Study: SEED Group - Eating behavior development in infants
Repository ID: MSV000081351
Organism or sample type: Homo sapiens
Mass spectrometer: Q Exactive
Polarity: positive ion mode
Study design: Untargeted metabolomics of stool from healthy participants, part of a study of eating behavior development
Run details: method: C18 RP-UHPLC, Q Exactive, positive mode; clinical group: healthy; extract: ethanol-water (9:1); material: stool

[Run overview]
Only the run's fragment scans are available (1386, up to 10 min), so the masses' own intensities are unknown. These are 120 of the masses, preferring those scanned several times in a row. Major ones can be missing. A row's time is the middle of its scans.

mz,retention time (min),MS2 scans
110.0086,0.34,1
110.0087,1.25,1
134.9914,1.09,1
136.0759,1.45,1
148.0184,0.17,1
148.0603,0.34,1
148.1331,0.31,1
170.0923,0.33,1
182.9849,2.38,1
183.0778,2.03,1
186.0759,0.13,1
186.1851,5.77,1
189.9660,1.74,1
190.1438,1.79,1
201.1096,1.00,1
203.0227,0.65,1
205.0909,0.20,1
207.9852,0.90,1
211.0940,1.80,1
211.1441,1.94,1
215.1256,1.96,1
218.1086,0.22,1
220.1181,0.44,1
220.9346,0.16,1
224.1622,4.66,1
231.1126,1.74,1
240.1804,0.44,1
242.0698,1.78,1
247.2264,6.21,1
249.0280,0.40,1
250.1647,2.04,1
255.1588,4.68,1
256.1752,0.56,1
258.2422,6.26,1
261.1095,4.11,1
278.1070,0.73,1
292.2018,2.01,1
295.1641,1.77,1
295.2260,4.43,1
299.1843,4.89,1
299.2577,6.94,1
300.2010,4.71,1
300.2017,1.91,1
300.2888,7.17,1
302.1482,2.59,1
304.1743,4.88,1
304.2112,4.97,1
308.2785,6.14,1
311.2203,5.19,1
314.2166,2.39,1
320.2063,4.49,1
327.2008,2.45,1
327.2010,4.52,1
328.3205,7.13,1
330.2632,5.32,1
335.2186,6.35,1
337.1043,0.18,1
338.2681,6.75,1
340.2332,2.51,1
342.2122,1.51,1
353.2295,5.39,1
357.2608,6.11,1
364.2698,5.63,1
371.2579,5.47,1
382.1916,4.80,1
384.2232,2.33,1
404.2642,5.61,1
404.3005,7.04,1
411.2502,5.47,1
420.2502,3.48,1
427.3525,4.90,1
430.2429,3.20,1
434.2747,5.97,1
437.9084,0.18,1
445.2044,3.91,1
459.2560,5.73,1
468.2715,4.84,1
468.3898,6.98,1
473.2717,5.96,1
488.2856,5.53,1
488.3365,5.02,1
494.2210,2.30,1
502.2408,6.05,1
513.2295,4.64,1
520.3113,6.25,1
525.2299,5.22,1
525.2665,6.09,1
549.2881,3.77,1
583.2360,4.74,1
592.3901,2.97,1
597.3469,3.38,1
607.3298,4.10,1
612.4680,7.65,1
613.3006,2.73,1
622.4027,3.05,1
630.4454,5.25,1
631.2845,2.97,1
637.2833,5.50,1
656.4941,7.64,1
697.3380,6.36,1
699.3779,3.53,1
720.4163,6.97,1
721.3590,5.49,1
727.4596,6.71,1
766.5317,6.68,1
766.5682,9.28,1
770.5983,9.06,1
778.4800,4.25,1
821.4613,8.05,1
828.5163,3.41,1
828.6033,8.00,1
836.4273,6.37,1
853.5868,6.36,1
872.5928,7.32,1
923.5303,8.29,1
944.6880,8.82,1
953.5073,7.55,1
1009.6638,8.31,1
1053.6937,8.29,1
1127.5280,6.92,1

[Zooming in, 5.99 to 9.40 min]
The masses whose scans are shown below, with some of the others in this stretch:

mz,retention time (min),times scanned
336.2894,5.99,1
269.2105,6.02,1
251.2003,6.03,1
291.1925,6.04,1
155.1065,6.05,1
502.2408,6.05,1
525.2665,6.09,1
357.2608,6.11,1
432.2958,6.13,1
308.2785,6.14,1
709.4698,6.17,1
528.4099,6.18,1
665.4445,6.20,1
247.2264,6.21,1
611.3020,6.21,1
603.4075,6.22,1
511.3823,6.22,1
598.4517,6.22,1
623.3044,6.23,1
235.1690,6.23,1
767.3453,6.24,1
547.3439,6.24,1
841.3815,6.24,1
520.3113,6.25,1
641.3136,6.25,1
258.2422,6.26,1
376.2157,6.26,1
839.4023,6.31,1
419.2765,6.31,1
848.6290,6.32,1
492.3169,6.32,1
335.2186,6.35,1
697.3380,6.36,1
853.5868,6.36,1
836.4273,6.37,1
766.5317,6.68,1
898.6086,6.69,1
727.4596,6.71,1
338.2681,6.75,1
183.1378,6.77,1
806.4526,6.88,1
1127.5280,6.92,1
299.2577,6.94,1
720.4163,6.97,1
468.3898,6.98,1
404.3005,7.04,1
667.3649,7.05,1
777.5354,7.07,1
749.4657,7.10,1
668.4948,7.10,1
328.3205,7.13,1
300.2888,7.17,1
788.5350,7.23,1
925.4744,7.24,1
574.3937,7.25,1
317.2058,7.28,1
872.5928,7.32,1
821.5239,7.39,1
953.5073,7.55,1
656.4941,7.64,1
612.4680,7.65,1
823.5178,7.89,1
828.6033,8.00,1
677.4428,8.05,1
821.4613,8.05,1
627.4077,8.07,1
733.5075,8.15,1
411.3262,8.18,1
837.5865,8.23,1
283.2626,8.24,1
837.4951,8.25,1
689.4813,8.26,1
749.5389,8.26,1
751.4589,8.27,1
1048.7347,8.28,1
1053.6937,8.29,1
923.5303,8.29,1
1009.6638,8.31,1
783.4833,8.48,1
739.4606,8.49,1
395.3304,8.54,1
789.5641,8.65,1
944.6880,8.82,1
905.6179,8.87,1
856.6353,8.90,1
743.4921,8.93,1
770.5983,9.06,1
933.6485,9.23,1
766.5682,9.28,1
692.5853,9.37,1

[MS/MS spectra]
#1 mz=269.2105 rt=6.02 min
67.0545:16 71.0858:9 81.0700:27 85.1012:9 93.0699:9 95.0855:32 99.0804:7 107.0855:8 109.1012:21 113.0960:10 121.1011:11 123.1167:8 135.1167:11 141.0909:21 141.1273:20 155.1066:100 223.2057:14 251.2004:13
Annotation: A weak lead: FA 16:2;O, C16H28O3, [M+H]+. Confidence 0.54.
Annotated peaks:
  251.2004 C16H27O2+ (H2O lost)
  223.2057 C15H27O+ (CH2O2 lost)
  155.1066 C9H15O2+
  141.1273 C9H17O+
  141.0909 C8H13O2+
  135.1167 C10H15+
  123.1167 C9H15+
  121.1011 C9H13+
  113.0960 C7H13O+
  109.1012 C8H13+
  107.0855 C8H11+
  99.0804 C6H11O+
  95.0855 C7H11+
  93.0699 C7H9+
  85.1012 C6H13+
  81.0700 C6H9+
  71.0858 C5H11+
  67.0545 C5H7+

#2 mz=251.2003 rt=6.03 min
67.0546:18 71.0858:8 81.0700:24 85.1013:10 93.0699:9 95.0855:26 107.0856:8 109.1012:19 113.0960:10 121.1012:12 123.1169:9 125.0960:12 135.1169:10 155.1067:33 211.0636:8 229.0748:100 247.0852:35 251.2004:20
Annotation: Appears at about the same time as scan 1, and the two masses fit one molecule, C16H28O3, as [M+H]+ there and [M+H-H2O]+ here. So this ion is probably C16H27O2+.
Annotated peaks:
  251.2004 precursor
  155.1067 C9H15O2+ (C7H12 lost)
  135.1169 C10H15+
  125.0960 C8H13O+
  123.1169 C9H15+
  121.1012 C9H13+
  113.0960 C7H13O+
  109.1012 C8H13+
  107.0856 C8H11+
  95.0855 C7H11+
  93.0699 C7H9+
  85.1013 C6H13+
  81.0700 C6H9+
  71.0858 C5H11+
  67.0546 C5H7+

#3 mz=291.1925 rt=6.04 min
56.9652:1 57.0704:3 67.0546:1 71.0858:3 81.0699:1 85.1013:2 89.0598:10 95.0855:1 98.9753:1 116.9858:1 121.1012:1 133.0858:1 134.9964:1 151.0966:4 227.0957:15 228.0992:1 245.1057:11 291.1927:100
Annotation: Elutes with scan 1, and the two masses fit one molecule, C16H28O3, as [M+H]+ there and [M+Na]+ here. That would make the ion C16H28NaO3+.

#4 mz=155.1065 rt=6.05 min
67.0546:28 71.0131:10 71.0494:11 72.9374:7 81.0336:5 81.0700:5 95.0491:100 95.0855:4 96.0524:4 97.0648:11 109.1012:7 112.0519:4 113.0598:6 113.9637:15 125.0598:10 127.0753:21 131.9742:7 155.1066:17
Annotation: Ion C9H15O2+, likely [M+H]+ of C9H14O2; structure open. Confidence 0.82.
Annotated peaks:
  155.1066 precursor
  127.0753 C7H11O2+ (C2H4 lost)
  125.0598 C7H9O2+ (C2H6 lost)
  113.0598 C6H9O2+ (C3H6 lost)
  109.1012 C8H13+ (CH2O2 lost)
  97.0648 C6H9O+ (C3H6O lost)
  95.0855 C7H11+ (C2H4O2 lost)
  95.0491 C6H7O+ (C3H8O lost)
  81.0700 C6H9+ (C3H6O2 lost)
  81.0336 C5H5O+ (C4H10O lost)
  71.0494 C4H7O+ (C5H8O lost)
  71.0131 C3H3O2+ (C6H12 lost)
  67.0546 C5H7+ (C4H8O2 lost)

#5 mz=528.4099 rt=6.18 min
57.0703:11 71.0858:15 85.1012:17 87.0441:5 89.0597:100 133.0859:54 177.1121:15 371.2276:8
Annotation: [M+NH4]+ of C26H54O9; probably CCCCCCCCCCOCCOCCOCCOCCOCCOCCOCCOCCO or a near isomer. Confidence 0.71.
Annotated peaks:
  371.2276 C16H35O9+
  177.1121 C8H17O4+
  89.0597 C4H9O2+
  87.0441 C4H7O2+
  85.1012 C6H13+
  71.0858 C5H11+
  57.0703 C4H9+

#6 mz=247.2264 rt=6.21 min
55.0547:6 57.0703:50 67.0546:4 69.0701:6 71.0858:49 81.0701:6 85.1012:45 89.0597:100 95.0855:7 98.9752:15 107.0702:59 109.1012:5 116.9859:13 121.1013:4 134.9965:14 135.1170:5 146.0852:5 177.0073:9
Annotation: [M+H]+ of C14H30O3; a weak lead is 2-(2-decoxyethoxy)ethanol, CCCCCCCCCCOCCOCCO or something close to it. Confidence 0.67. Likely class: Organooxygen compounds.
Annotated peaks:
  135.1170 C10H15+
  109.1012 C8H13+
  107.0702 C4H11O3+
  95.0855 C7H11+
  85.1012 C6H13+
  81.0701 C6H9+
  71.0858 C5H11+
  69.0701 C5H9+
  67.0546 C5H7+
  57.0703 C4H9+
  55.0547 C4H7+

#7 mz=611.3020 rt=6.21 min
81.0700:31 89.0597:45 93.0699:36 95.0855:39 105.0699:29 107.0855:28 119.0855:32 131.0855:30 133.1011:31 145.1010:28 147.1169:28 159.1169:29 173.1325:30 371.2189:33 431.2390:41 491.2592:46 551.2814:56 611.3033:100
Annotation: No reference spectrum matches. Ranked ion formulas (unconfirmed): C26H47N2O14+ 0.20. Precursor loses C2H4O2 to 551.2814, C6H12O6 to 431.2390. Fragments with one fitting formula: 173.1325 C13H17+, 159.1169 C12H15+, 147.1169 C11H15+, 145.1010 C11H13+, 131.0855 C10H11+, 119.0855 C9H11+, 107.0855 C8H11+, 105.0699 C8H9+, 95.0855 C7H11+, 93.0699 C7H9+, 89.0597 C4H9O2+, 81.0700 C6H9+.

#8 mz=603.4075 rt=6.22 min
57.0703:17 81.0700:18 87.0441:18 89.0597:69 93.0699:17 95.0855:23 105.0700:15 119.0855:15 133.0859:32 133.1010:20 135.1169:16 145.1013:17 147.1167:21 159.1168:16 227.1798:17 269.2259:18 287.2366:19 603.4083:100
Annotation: Ion formula probably C32H59O10+. Another ion of the same compound would help confirm this. Confidence 0.54.
Annotated peaks:
  603.4083 precursor
  287.2366 C20H31O+
  269.2259 C20H29+
  227.1798 C17H23+
  159.1168 C12H15+
  147.1167 C11H15+
  145.1013 C11H13+
  135.1169 C10H15+
  119.0855 C9H11+
  105.0700 C8H9+
  95.0855 C7H11+
  93.0699 C7H9+
  89.0597 C4H9O2+
  87.0441 C4H7O2+
  81.0700 C6H9+
  57.0703 C4H9+

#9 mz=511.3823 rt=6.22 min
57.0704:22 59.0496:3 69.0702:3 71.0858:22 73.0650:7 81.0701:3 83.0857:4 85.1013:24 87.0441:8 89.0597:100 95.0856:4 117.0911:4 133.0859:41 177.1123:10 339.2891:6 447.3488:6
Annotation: Elutes with scan 5, and the two masses fit one molecule, C26H54O9, as [M+NH4]+ there and [M+H]+ here. [M+H]+ of C26H54O9; a weak lead is CCCCCCCCCCOCCOCCOCCOCCOCCOCCOCCOCCO or something close to it. Confidence 0.60. Likely class: Organooxygen compounds.
Annotated peaks:
  177.1123 C8H17O4+
  117.0911 C6H13O2+
  89.0597 C4H9O2+
  87.0441 C4H7O2+
  85.1013 C6H13+
  73.0650 C4H9O+
  71.0858 C5H11+
  57.0704 C4H9+

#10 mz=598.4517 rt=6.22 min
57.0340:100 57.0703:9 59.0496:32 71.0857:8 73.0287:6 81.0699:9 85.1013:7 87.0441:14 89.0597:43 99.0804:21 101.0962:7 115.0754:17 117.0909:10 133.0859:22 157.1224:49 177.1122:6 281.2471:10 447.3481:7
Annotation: Ion C30H64NO10+, likely [M+NH4]+ of C30H60O10; structure open. Confidence 0.81.
Possible structures for C30H60O10 [M+NH4]+ (probability):
  C=CCOCC(C)OCC(C)OCC(C)OCC(C)OCC(C)OCC(C)OCC(C)OCC(C)OCC(C)O (in silico), p=0.07
  C=CCOC(C)COC(C)COC(C)COC(C)COC(C)COC(C)COC(C)COC(C)COC(C)CO (in silico), p=0.04
  not listed, p=0.89
Annotated peaks:
  281.2471 C18H33O2+
  177.1122 C8H17O4+
  157.1224 C9H17O2+
  117.0909 C6H13O2+
  115.0754 C6H11O2+
  101.0962 C6H13O+
  99.0804 C6H11O+
  89.0597 C4H9O2+
  87.0441 C4H7O2+
  85.1013 C6H13+
  81.0699 C6H9+
  73.0287 C3H5O2+
  71.0857 C5H11+
  59.0496 C3H7O+
  57.0703 C4H9+
  57.0340 C3H5O+

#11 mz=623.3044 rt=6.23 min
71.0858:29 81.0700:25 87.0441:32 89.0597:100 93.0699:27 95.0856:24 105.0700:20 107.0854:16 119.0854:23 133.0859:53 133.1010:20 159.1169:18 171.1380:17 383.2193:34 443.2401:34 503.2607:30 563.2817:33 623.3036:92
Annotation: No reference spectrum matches. Ranked ion formulas (unconfirmed): C30H48NaO12+ 0.13. Precursor loses C2H4O2 to 563.2817, C6H12O6 to 443.2401. Fragments with one fitting formula: 159.1169 C12H15+, 119.0854 C9H11+, 107.0854 C8H11+, 105.0700 C8H9+, 95.0856 C7H11+, 93.0699 C7H9+, 89.0597 C4H9O2+, 87.0441 C4H7O2+, 81.0700 C6H9+, 71.0858 C5H11+.

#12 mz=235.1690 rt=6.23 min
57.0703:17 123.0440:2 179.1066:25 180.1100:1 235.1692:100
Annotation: Likely 3,5-Ditert-butyl-4-hydroxybenzaldehyde, CC(C)(C)c1cc(C=O)cc(C(C)(C)C)c1O (C15H22O2, [M+H]+). Confidence 0.88.
Possible structures for C15H22O2 [M+H]+ (probability):
  3,5-Ditert-butyl-4-hydroxybenzaldehyde, CC(C)(C)c1cc(C=O)cc(C(C)(C)C)c1O, p=0.88
  3,5-Di-tert-butylsalicylaldehyde, CC(C)(C)c1cc(C=O)c(O)c(C(C)(C)C)c1, p=0.06
  not listed, p=0.06
Annotated peaks:
  235.1692 precursor
  179.1066 C11H15O2+ (piece *c1cc(C=O)cc(C(C)(C)C)c1O)
  123.0440 C7H7O2+
  57.0703 C4H9+ (piece *C(C)(C)C)

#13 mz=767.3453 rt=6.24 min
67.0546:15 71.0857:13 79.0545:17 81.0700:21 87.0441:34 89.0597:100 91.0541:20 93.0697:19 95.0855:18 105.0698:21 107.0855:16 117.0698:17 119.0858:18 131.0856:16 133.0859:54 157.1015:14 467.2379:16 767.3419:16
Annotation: Ion C36H56NaO16+, likely [M+Na]+ of C36H56O16; structure open. Another ion of the same compound would help confirm this. Confidence 0.73.
Annotated peaks:
  767.3419 precursor
  157.1015 C12H13+
  131.0856 C10H11+
  119.0858 C9H11+
  117.0698 C9H9+
  107.0855 C8H11+
  105.0698 C8H9+
  95.0855 C7H11+
  93.0697 C7H9+
  91.0541 C7H7+
  89.0597 C4H9O2+
  87.0441 C4H7O2+
  81.0700 C6H9+
  79.0545 C6H7+
  71.0857 C5H11+
  67.0546 C5H7+

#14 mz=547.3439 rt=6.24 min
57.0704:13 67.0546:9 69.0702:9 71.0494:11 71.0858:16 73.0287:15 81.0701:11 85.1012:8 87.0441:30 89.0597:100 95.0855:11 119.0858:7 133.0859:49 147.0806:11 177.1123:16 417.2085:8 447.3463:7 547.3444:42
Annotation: Ion formula probably C26H52NaO10+. Another ion of the same compound would help confirm this. Confidence 0.68.
Annotated peaks:
  547.3444 precursor
  417.2085 C18H34NaO9+
  177.1123 C8H17O4+
  147.0806 C10H11O+
  119.0858 C9H11+
  95.0855 C7H11+
  89.0597 C4H9O2+
  87.0441 C4H7O2+
  85.1012 C6H13+
  81.0701 C6H9+
  73.0287 C3H5O2+
  71.0858 C5H11+
  71.0494 C4H7O+
  69.0702 C5H9+
  67.0546 C5H7+
  57.0704 C4H9+

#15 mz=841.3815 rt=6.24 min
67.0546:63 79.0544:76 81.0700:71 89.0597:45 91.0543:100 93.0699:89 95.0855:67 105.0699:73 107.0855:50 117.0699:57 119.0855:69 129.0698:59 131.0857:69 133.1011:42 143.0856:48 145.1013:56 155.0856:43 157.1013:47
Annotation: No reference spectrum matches. No confident formula. Fragments with one fitting formula: 157.1013 C12H13+, 155.0856 C12H11+, 145.1013 C11H13+, 143.0856 C11H11+, 131.0857 C10H11+, 129.0698 C10H9+, 119.0855 C9H11+, 117.0699 C9H9+, 107.0855 C8H11+, 105.0699 C8H9+, 95.0855 C7H11+, 93.0699 C7H9+, 91.0543 C7H7+, 89.0597 C4H9O2+, 81.0700 C6H9+, 79.0544 C6H7+, 67.0546 C5H7+.

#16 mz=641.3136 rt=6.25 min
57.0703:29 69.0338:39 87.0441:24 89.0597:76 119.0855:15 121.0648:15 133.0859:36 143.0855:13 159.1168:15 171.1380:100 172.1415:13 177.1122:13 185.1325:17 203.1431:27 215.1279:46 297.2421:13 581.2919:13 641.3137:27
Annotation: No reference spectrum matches. Ranked ion formulas (unconfirmed): C32H49O13+ 0.14. Precursor loses C2H4O2 to 581.2919. Fragments with one fitting formula: 159.1168 C12H15+, 143.0855 C11H11+, 119.0855 C9H11+, 89.0597 C4H9O2+, 87.0441 C4H7O2+, 69.0338 C4H5O+, 57.0703 C4H9+.

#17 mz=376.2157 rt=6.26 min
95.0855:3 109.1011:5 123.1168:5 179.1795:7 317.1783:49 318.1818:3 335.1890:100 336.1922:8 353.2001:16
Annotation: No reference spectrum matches. No confident formula. Fragments with one fitting formula: 123.1168 C9H15+.

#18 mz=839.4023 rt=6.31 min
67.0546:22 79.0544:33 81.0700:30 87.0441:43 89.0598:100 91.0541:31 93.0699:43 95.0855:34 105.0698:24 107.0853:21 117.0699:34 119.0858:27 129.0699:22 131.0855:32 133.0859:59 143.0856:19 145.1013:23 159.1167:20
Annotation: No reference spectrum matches. No confident formula. Fragments with one fitting formula: 159.1167 C12H15+, 145.1013 C11H13+, 143.0856 C11H11+, 131.0855 C10H11+, 129.0699 C10H9+, 119.0858 C9H11+, 117.0699 C9H9+, 107.0853 C8H11+, 105.0698 C8H9+, 95.0855 C7H11+, 93.0699 C7H9+, 91.0541 C7H7+, 89.0598 C4H9O2+, 87.0441 C4H7O2+, 81.0700 C6H9+, 79.0544 C6H7+, 67.0546 C5H7+.

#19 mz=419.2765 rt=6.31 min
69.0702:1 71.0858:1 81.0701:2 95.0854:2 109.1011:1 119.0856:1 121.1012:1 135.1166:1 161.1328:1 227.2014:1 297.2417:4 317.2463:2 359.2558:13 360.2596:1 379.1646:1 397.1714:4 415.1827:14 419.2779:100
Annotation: Ion formula probably C23H40NaO5+. Confidence 0.59.
Annotated peaks:
  419.2779 precursor
  359.2558 C21H36NaO3+ (C2H4O2 lost)
  297.2417 C18H33O3+
  227.2014 C14H27O2+
  161.1328 C12H17+
  135.1166 C10H15+
  121.1012 C9H13+
  119.0856 C9H11+
  109.1011 C8H13+
  95.0854 C7H11+
  81.0701 C6H9+
  71.0858 C5H11+
  69.0702 C5H9+

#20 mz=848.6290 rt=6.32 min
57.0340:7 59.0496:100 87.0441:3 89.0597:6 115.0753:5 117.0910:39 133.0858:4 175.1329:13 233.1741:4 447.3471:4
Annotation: Likely CC(O)COC(C)COC(C)COC(C)COC(C)COC(C)COC(C)COC(C)COC(C)COC(C)COC(C)COC(C)COC(C)COC(C)CO (C42H86O15, [M+NH4]+). Confidence 0.78.
Possible structures for C42H86O15 [M+NH4]+ (probability):
  CC(O)COC(C)COC(C)COC(C)COC(C)COC(C)COC(C)COC(C)COC(C)COC(C)COC(C)COC(C)COC(C)COC(C)CO, p=0.78
  not listed, p=0.22
Annotated peaks:
  175.1329 C9H19O3+
  117.0910 C6H13O2+
  115.0753 C6H11O2+
  89.0597 C4H9O2+ (piece *COC(C)CO)
  59.0496 C3H7O+
  57.0340 C3H5O+

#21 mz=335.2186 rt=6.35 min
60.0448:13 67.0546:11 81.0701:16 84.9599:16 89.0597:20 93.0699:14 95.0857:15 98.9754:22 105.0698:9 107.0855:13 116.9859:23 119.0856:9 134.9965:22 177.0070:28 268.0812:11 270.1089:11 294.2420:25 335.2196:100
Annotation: The ion is C18H32NaO4+. Another ion of the same compound would help confirm this. Confidence 0.98.
Annotated peaks:
  335.2196 precursor
  119.0856 C9H11+
  107.0855 C8H11+
  105.0698 C8H9+
  95.0857 C7H11+
  93.0699 C7H9+
  81.0701 C6H9+
  67.0546 C5H7+

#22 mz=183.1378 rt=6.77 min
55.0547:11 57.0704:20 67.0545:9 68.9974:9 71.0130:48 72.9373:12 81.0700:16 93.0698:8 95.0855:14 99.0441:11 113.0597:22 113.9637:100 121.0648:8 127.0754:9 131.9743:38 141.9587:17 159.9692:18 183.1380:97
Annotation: Ion C11H19O2+, likely [M+H]+ of C11H18O2; structure open.

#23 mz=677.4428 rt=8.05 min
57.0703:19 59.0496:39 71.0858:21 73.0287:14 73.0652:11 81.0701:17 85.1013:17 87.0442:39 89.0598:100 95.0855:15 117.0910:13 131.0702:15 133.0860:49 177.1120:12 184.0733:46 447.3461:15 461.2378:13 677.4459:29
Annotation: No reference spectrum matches. No confident formula. Fragments with one fitting formula: 117.0910 C6H13O2+, 95.0855 C7H11+, 89.0598 C4H9O2+, 87.0442 C4H7O2+, 85.1013 C6H13+, 81.0701 C6H9+, 73.0652 C4H9O+, 73.0287 C3H5O2+, 71.0858 C5H11+, 59.0496 C3H7O+, 57.0703 C4H9+.

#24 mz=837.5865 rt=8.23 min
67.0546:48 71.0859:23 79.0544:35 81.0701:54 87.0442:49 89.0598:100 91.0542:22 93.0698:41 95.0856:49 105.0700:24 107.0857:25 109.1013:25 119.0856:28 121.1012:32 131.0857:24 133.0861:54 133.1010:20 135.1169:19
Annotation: Ion formula probably C42H86NaO14+. Another ion of the same compound would help confirm this. Confidence 0.66.
Annotated peaks:
  135.1169 C10H15+
  131.0857 C10H11+
  121.1012 C9H13+
  119.0856 C9H11+
  109.1013 C8H13+
  107.0857 C8H11+
  105.0700 C8H9+
  95.0856 C7H11+
  93.0698 C7H9+
  91.0542 C7H7+
  89.0598 C4H9O2+
  87.0442 C4H7O2+
  81.0701 C6H9+
  79.0544 C6H7+
  71.0859 C5H11+
  67.0546 C5H7+

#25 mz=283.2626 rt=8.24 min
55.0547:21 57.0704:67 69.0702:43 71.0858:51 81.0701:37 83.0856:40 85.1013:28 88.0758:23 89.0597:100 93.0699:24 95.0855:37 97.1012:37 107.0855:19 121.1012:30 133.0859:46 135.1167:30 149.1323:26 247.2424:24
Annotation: Ion C18H35O2+, likely [M+H]+ of C18H34O2; structure open. Confidence 0.71.
Annotated peaks:
  247.2424 C18H31+ (2 H2O lost)
  149.1323 C11H17+
  135.1167 C10H15+
  121.1012 C9H13+
  107.0855 C8H11+
  97.1012 C7H13+
  95.0855 C7H11+
  93.0699 C7H9+
  85.1013 C6H13+
  83.0856 C6H11+
  81.0701 C6H9+
  71.0858 C5H11+
  69.0702 C5H9+
  57.0704 C4H9+
  55.0547 C4H7+

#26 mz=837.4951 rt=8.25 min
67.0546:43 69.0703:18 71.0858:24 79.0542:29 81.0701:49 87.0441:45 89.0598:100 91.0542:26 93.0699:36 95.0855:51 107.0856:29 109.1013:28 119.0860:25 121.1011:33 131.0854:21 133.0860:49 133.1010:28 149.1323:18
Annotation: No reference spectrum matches. No confident formula. Fragments with one fitting formula: 149.1323 C11H17+, 131.0854 C10H11+, 121.1011 C9H13+, 119.0860 C9H11+, 109.1013 C8H13+, 107.0856 C8H11+, 95.0855 C7H11+, 93.0699 C7H9+, 91.0542 C7H7+, 89.0598 C4H9O2+, 87.0441 C4H7O2+, 81.0701 C6H9+, 79.0542 C6H7+, 71.0858 C5H11+, 69.0703 C5H9+, 67.0546 C5H7+.

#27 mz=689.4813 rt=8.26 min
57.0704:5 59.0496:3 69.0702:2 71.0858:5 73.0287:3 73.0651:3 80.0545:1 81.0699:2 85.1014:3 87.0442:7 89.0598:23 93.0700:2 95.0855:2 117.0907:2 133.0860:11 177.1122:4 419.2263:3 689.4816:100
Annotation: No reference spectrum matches. Ranked ion formulas (unconfirmed): C37H69O11+ 0.55. If right, neutral C37H68O11, [M+H]+. Under C37H69O11+: fragment formulas: 419.2263 C20H35O9+, 117.0907 C6H13O2+, 95.0855 C7H11+, 93.0700 C7H9+, 87.0442 C4H7O2+, 85.1014 C6H13+, 81.0699 C6H9+, 73.0651 C4H9O+, 73.0287 C3H5O2+, 71.0858 C5H11+, 69.0702 C5H9+, 59.0496 C3H7O+, 57.0704 C4H9+.

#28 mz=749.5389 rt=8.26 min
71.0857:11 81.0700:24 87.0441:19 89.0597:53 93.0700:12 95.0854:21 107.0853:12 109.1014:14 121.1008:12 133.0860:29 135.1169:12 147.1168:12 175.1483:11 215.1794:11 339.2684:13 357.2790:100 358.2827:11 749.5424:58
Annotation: [M+Na]+ of C38H78O12; a weak lead is CCCCCCCCCCCCCCCCOCCOCCOCCOCCOCCOCCOCCOCCOCCOCCOCCO or something close to it. Confidence 0.52. Likely class: Organooxygen compounds. Another ion of the same compound would help confirm this.
Annotated peaks:
  749.5424 precursor
  357.2790 C24H37O2+
  339.2684 C24H35O+
  215.1794 C16H23+
  175.1483 C13H19+
  147.1168 C11H15+
  135.1169 C10H15+
  121.1008 C9H13+
  109.1014 C8H13+
  107.0853 C8H11+
  95.0854 C7H11+
  93.0700 C7H9+
  89.0597 C4H9O2+
  87.0441 C4H7O2+
  81.0700 C6H9+
  71.0857 C5H11+

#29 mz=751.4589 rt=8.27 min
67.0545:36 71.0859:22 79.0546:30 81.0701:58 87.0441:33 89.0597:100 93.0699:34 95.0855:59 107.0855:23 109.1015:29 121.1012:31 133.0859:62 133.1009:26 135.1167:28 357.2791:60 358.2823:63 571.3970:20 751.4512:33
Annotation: Ion formula probably C41H67O12+. A better scan would help confirm this. Confidence 0.76.
Annotated peaks:
  571.3970 C35H55O6+
  357.2791 C24H37O2+
  135.1167 C10H15+
  121.1012 C9H13+
  109.1015 C8H13+
  107.0855 C8H11+
  95.0855 C7H11+
  93.0699 C7H9+
  87.0441 C4H7O2+
  81.0701 C6H9+
  79.0546 C6H7+
  71.0859 C5H11+
  67.0545 C5H7+

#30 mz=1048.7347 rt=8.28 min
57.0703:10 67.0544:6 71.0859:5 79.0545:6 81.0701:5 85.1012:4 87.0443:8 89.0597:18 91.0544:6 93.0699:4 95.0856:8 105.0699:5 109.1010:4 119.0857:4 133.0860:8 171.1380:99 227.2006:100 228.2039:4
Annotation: Ion C52H106NO19+, likely [M+NH4]+ of C52H102O19; structure open. Confidence 0.78.
Possible structures for C52H102O19 [M+NH4]+ (probability):
  CCCCCCCCCCCC(=O)OCCOCCOCCOCCOCCOCCOCCOCCOCCOCCOCCOCCOCCOCCOCCOCCOC(=O)CCCCCCC (in silico), p=0.19
  not listed, p=0.81
Annotated peaks:
  227.2006 C14H27O2+
  171.1380 C10H19O2+
  105.0699 C8H9+
  95.0856 C7H11+
  93.0699 C7H9+
  91.0544 C7H7+
  89.0597 C4H9O2+
  87.0443 C4H7O2+
  81.0701 C6H9+
  79.0545 C6H7+
  71.0859 C5H11+
  67.0544 C5H7+
  57.0703 C4H9+

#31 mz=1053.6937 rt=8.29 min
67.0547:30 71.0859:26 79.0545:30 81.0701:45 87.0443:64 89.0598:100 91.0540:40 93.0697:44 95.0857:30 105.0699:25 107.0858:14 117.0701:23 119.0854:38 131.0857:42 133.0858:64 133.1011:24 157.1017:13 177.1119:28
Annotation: Appears at about the same time as scan 30, and together they fit one molecule, C52H102O19, as [M+NH4]+ there and [M+Na]+ here. That would make the ion C52H102NaO19+.
Annotated peaks:
  177.1119 C8H17O4+
  157.1017 C12H13+
  131.0857 C10H11+
  119.0854 C9H11+
  117.0701 C9H9+
  107.0858 C8H11+
  105.0699 C8H9+
  95.0857 C7H11+
  93.0697 C7H9+
  91.0540 C7H7+
  89.0598 C4H9O2+
  87.0443 C4H7O2+
  81.0701 C6H9+
  79.0545 C6H7+
  71.0859 C5H11+
  67.0547 C5H7+

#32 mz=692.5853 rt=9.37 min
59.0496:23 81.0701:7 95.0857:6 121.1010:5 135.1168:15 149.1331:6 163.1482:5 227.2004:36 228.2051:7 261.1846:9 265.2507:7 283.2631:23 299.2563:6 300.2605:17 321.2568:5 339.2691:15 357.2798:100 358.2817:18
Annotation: Ion C42H78NO6+, likely [M+NH4]+ of C42H74O6; structure open. Confidence 0.77.
Possible structures for C42H74O6 [M+NH4]+ (probability):
  CCCCCCCCCCCCCCCCCC(=O)OC1CCC2(C)C(C1)CC(O)C1C2CC(O)C2(C)C(C(C)CCC(=O)O)CCC12, p=0.07
  CCCCCCC(O)CCCCCCCCCCC(=O)OC1CCC2(C)C(CCC3C2CC(O)C2(C)C(C(C)CCC(=O)O)CCC32)C1 (in silico), p=0.04
  CCCCCCC(O)CCCCCCCCCCC(=O)OC1CCC2(C)C(C1)CC(O)C1C2CCC2(C)C(C(C)CCC(=O)O)CCC12 (in silico), p=0.04
  not listed, p=0.85
Annotated peaks:
  357.2798 C24H37O2+
  339.2691 C24H35O+
  321.2568 C24H33+
  283.2631 C18H35O2+
  261.1846 C17H25O2+
  227.2004 C14H27O2+
  163.1482 C12H19+
  149.1331 C11H17+
  135.1168 C10H15+
  121.1010 C9H13+
  95.0857 C7H11+
  81.0701 C6H9+
  59.0496 C3H7O+

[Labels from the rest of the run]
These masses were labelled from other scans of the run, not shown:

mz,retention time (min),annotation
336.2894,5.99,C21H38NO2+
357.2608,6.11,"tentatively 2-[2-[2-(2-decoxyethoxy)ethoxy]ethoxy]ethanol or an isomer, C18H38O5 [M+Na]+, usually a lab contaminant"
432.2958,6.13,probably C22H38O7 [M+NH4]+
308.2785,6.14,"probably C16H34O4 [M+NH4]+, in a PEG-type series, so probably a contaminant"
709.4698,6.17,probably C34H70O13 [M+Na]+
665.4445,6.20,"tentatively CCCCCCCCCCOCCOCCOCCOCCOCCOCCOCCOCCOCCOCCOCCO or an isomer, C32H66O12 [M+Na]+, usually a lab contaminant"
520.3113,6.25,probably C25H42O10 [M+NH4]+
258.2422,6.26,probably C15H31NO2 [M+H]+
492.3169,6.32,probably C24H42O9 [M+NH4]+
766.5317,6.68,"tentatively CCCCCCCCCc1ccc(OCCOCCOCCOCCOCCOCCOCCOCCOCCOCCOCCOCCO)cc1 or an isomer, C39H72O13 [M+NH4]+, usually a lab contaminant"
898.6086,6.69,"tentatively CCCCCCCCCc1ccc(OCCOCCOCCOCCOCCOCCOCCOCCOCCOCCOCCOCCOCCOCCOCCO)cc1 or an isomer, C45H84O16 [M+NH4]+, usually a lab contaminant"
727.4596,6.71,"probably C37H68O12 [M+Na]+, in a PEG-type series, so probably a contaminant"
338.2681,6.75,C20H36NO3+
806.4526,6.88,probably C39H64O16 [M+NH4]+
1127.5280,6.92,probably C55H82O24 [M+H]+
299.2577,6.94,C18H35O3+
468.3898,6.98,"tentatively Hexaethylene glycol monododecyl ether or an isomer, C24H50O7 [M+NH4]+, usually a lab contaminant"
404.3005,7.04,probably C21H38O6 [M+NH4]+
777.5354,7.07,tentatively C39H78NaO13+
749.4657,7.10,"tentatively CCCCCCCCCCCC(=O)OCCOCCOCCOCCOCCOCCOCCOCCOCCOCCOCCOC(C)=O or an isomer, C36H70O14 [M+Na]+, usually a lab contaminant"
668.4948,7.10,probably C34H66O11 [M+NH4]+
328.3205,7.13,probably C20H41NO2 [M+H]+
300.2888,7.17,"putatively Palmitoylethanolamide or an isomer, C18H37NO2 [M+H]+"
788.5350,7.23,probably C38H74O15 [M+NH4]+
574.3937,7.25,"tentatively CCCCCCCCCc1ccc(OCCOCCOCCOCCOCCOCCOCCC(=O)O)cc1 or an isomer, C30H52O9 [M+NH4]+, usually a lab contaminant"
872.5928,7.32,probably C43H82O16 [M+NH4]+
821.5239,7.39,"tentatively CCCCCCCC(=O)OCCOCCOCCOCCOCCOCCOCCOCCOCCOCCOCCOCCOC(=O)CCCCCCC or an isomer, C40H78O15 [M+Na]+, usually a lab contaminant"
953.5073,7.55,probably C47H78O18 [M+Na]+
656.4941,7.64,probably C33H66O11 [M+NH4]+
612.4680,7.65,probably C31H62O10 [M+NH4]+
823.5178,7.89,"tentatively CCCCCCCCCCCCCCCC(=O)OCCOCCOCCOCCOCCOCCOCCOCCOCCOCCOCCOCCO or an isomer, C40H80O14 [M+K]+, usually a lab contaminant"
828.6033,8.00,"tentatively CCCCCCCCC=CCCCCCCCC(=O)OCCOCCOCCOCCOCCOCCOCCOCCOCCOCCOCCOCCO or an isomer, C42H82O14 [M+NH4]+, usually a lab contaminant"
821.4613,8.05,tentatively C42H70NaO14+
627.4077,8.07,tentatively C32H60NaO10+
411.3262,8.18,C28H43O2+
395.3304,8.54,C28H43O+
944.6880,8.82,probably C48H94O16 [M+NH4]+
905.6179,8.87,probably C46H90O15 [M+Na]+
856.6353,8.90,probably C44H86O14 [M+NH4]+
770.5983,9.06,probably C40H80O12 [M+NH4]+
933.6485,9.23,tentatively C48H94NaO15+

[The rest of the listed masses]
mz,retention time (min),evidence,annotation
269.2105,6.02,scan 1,"tentatively FA 16:2;O, C16H28O3 [M+H]+"
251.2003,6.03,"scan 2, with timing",probably [M+H-H2O]+ of the molecule that gives 269.2105 (tentatively FA 16:2;O)
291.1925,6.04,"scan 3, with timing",probably [M+Na]+ of the molecule that gives 269.2105 (tentatively FA 16:2;O)
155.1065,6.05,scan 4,probably C9H14O2 [M+H]+
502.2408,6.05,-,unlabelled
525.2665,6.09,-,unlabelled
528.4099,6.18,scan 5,"likely CCCCCCCCCCOCCOCCOCCOCCOCCOCCOCCOCCO or an isomer, C26H54O9 [M+NH4]+, usually a lab contaminant"
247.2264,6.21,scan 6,"tentatively 2-(2-decoxyethoxy)ethanol or an isomer, C14H30O3 [M+H]+, usually a lab contaminant"
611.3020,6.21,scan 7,unlabelled
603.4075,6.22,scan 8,tentatively C32H59O10+
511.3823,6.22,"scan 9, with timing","probably [M+H]+ of the molecule that gives 528.4099 (likely CCCCCCCCCCOCCOCCOCCOCCOCCOCCOCCOCCO or an isomer), usually a lab contaminant"
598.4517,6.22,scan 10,probably C30H60O10 [M+NH4]+
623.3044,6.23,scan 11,unlabelled
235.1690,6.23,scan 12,"likely 3,5-Ditert-butyl-4-hydroxybenzaldehyde, C15H22O2 [M+H]+, usually a lab contaminant"
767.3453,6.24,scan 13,probably C36H56O16 [M+Na]+
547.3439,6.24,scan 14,tentatively C26H52NaO10+
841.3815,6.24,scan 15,unlabelled
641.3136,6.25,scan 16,unlabelled
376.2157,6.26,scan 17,unlabelled
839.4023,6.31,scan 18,unlabelled
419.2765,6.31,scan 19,tentatively C23H40NaO5+
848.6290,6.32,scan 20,"likely CC(O)COC(C)COC(C)COC(C)COC(C)COC(C)COC(C)COC(C)COC(C)COC(C)COC(C)COC(C)COC(C)COC(C)CO, C42H86O15 [M+NH4]+, usually a lab contaminant"
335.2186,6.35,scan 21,probably C18H32NaO4+
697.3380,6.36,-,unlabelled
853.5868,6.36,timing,"probably [M+Na]+ of the molecule that gives 848.6290 (C42H86O15), usually a lab contaminant"
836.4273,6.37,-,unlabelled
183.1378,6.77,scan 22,probably C11H18O2 [M+H]+
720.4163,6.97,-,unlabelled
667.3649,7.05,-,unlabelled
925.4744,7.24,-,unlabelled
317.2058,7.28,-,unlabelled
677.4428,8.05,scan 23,unlabelled
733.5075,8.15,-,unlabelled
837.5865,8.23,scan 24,tentatively C42H86NaO14+
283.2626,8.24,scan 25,probably C18H34O2 [M+H]+
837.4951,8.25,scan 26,unlabelled
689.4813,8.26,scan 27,unlabelled
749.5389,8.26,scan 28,"tentatively CCCCCCCCCCCCCCCCOCCOCCOCCOCCOCCOCCOCCOCCOCCOCCOCCO or an isomer, C38H78O12 [M+Na]+, usually a lab contaminant"
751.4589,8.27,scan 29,tentatively C41H67O12+
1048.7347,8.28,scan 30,probably C52H102O19 [M+NH4]+
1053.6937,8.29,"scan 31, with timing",probably [M+Na]+ of the molecule that gives 1048.7347 (C52H102O19)
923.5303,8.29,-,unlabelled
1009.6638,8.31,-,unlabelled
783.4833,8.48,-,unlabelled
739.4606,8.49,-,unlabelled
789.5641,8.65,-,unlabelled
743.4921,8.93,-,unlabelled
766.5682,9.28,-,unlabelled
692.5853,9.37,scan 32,probably C42H74O6 [M+NH4]+

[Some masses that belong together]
- At 6.02 min, 3 masses probably come from one molecule, tentatively FA 16:2;O (C16H28O3): 269.2105 [M+H]+, 291.1925 [M+Na]+ and 251.2003 [M+H-H2O]+.
- At 6.18 min, 2 masses probably come from one molecule, likely CCCCCCCCCCOCCOCCOCCOCCOCCOCCOCCOCCO or an isomer (C26H54O9), usually a lab contaminant: 528.4099 [M+NH4]+ and 511.3823 [M+H]+.
- At 6.32 min, 2 masses probably come from one molecule, likely CC(O)COC(C)COC(C)COC(C)COC(C)COC(C)COC(C)COC(C)COC(C)COC(C)COC(C)COC(C)COC(C)COC(C)CO (C42H86O15), usually a lab contaminant: 848.6290 [M+NH4]+ and 853.5868 [M+Na]+.
- At 8.28 min, 2 masses probably come from one molecule, C52H102O19: 1048.7347 [M+NH4]+ and 1053.6937 [M+Na]+.